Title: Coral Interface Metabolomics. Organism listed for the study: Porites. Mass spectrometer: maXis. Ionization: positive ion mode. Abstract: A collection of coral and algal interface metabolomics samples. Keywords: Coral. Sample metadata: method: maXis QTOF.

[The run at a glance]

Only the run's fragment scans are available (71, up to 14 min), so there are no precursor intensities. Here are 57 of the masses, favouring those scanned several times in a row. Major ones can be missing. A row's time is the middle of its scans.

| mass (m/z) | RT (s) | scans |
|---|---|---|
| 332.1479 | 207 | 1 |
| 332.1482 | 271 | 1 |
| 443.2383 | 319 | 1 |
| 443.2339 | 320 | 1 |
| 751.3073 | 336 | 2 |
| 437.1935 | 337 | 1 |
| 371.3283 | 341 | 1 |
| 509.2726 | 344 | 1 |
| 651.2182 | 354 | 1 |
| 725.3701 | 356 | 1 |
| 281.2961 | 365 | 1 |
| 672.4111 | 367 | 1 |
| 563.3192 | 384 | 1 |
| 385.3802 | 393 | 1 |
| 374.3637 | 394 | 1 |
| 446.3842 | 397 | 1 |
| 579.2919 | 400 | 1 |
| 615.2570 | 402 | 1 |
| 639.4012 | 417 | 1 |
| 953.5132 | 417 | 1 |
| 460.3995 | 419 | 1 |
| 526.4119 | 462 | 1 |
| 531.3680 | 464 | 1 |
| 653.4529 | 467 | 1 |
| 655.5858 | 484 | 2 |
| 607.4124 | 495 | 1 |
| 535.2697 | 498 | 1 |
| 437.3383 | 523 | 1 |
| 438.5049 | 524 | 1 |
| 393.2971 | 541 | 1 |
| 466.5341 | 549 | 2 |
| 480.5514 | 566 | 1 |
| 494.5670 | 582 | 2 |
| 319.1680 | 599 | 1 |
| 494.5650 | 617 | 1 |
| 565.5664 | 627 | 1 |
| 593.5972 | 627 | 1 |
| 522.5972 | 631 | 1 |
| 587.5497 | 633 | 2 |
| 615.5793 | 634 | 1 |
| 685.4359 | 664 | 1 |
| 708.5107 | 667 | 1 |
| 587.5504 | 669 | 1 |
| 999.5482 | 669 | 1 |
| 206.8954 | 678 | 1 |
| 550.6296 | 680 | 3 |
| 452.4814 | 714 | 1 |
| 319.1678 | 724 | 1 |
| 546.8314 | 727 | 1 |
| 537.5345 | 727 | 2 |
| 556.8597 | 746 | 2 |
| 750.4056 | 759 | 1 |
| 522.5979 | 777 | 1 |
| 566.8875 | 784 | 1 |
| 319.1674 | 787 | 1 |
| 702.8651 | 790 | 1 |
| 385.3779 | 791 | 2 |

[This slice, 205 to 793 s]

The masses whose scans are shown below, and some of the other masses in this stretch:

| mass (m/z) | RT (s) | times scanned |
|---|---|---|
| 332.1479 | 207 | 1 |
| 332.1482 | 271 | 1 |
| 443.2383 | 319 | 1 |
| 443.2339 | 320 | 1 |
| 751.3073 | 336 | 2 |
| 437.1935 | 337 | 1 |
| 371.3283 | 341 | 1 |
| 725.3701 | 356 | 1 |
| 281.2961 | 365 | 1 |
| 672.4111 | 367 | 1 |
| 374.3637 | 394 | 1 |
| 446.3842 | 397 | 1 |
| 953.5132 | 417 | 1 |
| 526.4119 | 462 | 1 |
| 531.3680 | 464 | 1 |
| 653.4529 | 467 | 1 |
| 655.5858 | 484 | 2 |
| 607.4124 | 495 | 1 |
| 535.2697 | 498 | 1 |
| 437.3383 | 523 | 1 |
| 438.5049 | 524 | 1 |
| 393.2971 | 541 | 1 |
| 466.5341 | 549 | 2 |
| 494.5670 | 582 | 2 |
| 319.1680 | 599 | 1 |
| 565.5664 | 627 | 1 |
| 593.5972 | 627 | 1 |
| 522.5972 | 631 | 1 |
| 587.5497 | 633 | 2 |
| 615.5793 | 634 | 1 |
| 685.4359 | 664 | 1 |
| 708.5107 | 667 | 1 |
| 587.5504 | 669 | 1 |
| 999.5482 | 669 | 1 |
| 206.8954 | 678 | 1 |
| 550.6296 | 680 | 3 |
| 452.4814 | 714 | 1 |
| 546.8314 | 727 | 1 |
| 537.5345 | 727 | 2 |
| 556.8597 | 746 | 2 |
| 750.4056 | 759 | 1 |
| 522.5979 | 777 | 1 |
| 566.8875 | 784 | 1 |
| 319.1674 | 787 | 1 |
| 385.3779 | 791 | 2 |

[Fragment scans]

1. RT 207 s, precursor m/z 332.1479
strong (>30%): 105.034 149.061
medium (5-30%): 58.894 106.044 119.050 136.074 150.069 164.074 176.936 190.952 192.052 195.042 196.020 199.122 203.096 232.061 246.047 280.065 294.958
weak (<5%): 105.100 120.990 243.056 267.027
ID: Best ion formula, uncertain: C18H22NO5+.
Peak assignments: 105.034 C7H5O+; 119.050 C8H7O+; 149.061 C9H9O2+ loss of C9H13NO3; 232.061 C12H10NO4+ loss of C6H12O

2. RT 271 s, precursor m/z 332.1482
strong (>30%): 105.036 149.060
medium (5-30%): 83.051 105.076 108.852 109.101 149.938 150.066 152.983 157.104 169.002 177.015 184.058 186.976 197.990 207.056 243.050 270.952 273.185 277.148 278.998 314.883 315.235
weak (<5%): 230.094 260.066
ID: Best ion formula, uncertain: C18H22NO5+.
Peak assignments: 109.101 C8H13+; 149.060 C9H9O2+ loss of C9H13NO3

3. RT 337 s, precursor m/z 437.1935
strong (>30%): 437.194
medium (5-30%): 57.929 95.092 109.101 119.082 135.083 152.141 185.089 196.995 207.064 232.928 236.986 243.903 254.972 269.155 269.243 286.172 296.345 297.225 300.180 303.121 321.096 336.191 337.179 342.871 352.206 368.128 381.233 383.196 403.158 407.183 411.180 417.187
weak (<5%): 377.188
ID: Composition C24H30NaO6+; not identified further. This ion alone may not settle the call.

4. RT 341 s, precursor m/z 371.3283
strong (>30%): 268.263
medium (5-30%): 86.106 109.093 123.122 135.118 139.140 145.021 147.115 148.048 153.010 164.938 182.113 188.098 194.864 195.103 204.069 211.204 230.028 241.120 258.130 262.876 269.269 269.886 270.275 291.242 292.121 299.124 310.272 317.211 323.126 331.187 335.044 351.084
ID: Composition C21H43N2O3+; not identified further. A better scan would help confirm this.
Peak assignments: 135.118 C10H15+; 268.263 C17H34NO+ loss of C4H9NO2; 291.242 C18H31N2O+

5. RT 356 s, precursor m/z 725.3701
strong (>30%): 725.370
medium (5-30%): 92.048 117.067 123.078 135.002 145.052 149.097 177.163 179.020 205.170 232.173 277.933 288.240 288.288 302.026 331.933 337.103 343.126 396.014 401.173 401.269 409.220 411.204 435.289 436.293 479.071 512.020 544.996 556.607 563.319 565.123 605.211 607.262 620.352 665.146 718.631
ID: Mass differences fit C6H10O5 to 563.319. Fragments with one fitting formula: 149.097 C10H13O+. No formula scored well. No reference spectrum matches.

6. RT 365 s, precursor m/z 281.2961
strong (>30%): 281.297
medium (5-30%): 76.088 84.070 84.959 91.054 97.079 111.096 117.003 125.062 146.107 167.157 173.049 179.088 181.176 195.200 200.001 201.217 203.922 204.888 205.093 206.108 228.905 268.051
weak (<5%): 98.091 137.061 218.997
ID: Fragments with one fitting formula: 76.088 C2H10N3+. No formula scored well. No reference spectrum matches.

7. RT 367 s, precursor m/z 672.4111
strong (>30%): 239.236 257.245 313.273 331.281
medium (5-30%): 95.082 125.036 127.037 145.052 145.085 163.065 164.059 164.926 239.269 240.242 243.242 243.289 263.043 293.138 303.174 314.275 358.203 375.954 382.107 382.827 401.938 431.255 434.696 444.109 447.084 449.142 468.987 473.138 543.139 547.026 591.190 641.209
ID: No formula scored well. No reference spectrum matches.

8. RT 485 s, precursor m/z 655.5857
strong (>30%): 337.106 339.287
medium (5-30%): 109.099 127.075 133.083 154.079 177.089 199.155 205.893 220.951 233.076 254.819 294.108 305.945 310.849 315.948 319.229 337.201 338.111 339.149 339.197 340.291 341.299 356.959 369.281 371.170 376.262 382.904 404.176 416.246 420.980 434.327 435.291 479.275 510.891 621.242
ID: Best ion formula, uncertain: C38H80NaO6+. A better scan would help confirm this. Much of the strong signal is not assigned to this ion.

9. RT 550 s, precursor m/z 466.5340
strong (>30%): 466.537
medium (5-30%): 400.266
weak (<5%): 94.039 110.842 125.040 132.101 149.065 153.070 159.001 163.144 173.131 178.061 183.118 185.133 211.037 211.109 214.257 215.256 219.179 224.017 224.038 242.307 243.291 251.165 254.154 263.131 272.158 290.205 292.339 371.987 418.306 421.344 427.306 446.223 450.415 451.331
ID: Best ion formula, uncertain: C32H68N+. A better scan would help confirm this.

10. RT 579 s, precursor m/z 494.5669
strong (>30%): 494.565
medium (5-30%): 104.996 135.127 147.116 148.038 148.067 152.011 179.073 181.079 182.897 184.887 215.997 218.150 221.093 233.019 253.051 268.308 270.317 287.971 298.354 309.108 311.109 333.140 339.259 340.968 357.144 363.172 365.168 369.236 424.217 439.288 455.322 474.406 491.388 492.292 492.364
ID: Best ion formula, uncertain: C34H72N+. A better scan would help confirm this. Much of the strong signal is not assigned to this ion.

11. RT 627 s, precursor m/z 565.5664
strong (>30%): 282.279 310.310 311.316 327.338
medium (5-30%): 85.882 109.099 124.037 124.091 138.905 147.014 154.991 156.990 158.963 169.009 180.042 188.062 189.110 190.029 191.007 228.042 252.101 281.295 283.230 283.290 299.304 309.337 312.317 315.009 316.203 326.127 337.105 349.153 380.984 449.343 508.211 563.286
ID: Best ion formula, uncertain: C36H73N2O2+.

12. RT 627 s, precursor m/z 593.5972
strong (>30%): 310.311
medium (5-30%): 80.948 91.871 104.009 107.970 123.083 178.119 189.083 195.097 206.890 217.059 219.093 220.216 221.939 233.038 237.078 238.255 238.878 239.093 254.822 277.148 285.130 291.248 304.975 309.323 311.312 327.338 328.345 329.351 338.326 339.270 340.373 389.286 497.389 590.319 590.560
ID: Likely formula C38H76N2O2 ([M+H]+, ion C38H77N2O2+). Much of the strong signal is not assigned to this ion.

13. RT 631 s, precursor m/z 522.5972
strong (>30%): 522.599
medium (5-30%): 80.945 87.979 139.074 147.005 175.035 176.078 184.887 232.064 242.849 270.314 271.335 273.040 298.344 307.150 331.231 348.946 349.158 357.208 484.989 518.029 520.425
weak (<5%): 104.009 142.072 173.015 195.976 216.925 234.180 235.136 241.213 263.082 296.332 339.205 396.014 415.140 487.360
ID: Best ion formula, uncertain: C36H76N+.

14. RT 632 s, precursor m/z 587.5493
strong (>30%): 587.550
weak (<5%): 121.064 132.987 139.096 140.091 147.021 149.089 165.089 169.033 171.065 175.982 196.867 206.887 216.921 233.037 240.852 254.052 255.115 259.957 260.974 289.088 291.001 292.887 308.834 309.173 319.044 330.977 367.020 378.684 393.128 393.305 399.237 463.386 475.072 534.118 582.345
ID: Best ion formula, uncertain: C36H72N2NaO2+. This ion alone may not settle the call.

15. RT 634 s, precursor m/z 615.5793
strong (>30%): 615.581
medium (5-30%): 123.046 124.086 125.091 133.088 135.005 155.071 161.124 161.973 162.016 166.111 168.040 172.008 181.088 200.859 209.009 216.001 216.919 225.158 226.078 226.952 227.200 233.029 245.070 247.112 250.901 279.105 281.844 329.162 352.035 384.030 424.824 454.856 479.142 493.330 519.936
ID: Best ion formula, uncertain: C38H76N2NaO2+. This ion alone may not settle the call.

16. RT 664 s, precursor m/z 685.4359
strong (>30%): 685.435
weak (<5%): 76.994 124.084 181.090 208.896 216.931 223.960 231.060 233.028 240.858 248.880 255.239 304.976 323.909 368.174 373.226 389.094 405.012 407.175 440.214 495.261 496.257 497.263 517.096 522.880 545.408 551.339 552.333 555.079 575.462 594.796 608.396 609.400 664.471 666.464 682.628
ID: Composition C42H63NaO4P+; not identified further. This ion alone may not settle the call.

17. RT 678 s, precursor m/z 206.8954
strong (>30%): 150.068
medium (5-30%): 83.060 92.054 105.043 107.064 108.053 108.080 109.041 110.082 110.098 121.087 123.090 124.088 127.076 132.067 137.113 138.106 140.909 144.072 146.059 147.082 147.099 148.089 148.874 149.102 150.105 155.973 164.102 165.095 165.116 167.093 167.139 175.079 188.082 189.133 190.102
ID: Best ion formula, uncertain: C5HBrKN2+. Much of the strong signal is not assigned to this ion.

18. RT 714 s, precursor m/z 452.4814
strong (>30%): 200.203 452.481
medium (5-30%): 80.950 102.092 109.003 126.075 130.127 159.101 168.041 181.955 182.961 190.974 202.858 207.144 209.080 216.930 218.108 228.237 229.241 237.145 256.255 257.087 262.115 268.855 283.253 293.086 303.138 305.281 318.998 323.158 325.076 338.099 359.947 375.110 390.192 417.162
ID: Best ion formula, uncertain: C30H62NO+. A better scan would help confirm this.

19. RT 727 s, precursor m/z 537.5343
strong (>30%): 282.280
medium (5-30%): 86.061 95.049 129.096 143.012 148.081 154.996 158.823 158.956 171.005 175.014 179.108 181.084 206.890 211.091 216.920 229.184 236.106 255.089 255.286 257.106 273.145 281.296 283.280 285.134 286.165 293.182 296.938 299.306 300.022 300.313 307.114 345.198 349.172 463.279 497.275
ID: Best ion formula, uncertain: C34H69N2O2+. Much of the strong signal is not assigned to this ion.

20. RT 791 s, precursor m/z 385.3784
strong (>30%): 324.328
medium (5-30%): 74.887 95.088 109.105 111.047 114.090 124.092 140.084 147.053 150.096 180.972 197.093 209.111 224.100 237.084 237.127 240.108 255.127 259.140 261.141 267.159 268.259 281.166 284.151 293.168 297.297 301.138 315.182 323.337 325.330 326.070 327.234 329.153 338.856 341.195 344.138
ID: Best ion formula, uncertain: C23H49N2O2+.
Structure candidates for C23H48N2O2 [M+H]+, most likely first: N,N-dimethyl-3-(octadecanoylamino)propan-1-amine oxide, CCCCCCCCCCCCCCCCCC(=O)NCCC[N+](C)(C)[O-]: 0.14; none of these: 0.86
Peak assignments: 324.328 C21H42NO+ loss of C2H7NO

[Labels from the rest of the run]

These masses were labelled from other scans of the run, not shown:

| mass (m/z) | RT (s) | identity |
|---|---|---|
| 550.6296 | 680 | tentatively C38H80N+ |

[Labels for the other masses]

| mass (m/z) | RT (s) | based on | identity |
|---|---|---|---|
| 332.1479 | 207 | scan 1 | tentatively C18H22NO5+ |
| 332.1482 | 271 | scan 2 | tentatively C18H22NO5+ |
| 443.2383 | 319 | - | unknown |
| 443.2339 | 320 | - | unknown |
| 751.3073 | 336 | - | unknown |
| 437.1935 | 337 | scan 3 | probably C24H30NaO6+ |
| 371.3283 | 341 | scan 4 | probably C21H43N2O3+ |
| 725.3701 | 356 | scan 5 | unknown |
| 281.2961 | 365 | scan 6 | unknown |
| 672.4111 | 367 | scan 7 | unknown |
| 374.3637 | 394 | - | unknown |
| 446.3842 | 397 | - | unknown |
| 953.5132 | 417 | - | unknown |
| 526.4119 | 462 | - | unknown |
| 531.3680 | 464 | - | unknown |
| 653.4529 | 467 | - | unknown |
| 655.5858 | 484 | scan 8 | tentatively C38H80NaO6+ (the spectrum may be mixed) |
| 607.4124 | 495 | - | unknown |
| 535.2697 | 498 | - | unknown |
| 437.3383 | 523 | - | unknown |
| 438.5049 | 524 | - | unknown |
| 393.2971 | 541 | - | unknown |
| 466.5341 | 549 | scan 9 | tentatively C32H68N+ |
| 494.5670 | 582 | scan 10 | tentatively C34H72N+ (the spectrum may be mixed) |
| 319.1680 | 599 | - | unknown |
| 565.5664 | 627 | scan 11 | tentatively C36H73N2O2+ |
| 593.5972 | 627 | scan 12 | probably C38H76N2O2 [M+H]+ (the spectrum may be mixed) |
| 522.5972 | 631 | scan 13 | tentatively C36H76N+ |
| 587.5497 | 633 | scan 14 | tentatively C36H72N2NaO2+ |
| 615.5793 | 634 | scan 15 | tentatively C38H76N2NaO2+ |
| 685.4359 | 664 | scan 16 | probably C42H63NaO4P+ |
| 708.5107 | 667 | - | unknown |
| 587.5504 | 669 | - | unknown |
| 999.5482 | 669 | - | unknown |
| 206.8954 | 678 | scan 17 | tentatively C5HBrKN2+ (the spectrum may be mixed) |
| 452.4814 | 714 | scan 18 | tentatively C30H62NO+ |
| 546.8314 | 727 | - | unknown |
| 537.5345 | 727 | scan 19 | tentatively C34H69N2O2+ (the spectrum may be mixed) |
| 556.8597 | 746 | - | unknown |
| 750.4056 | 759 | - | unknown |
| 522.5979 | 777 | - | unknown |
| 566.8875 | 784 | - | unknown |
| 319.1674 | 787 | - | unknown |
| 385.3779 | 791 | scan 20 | tentatively C23H49N2O2+ |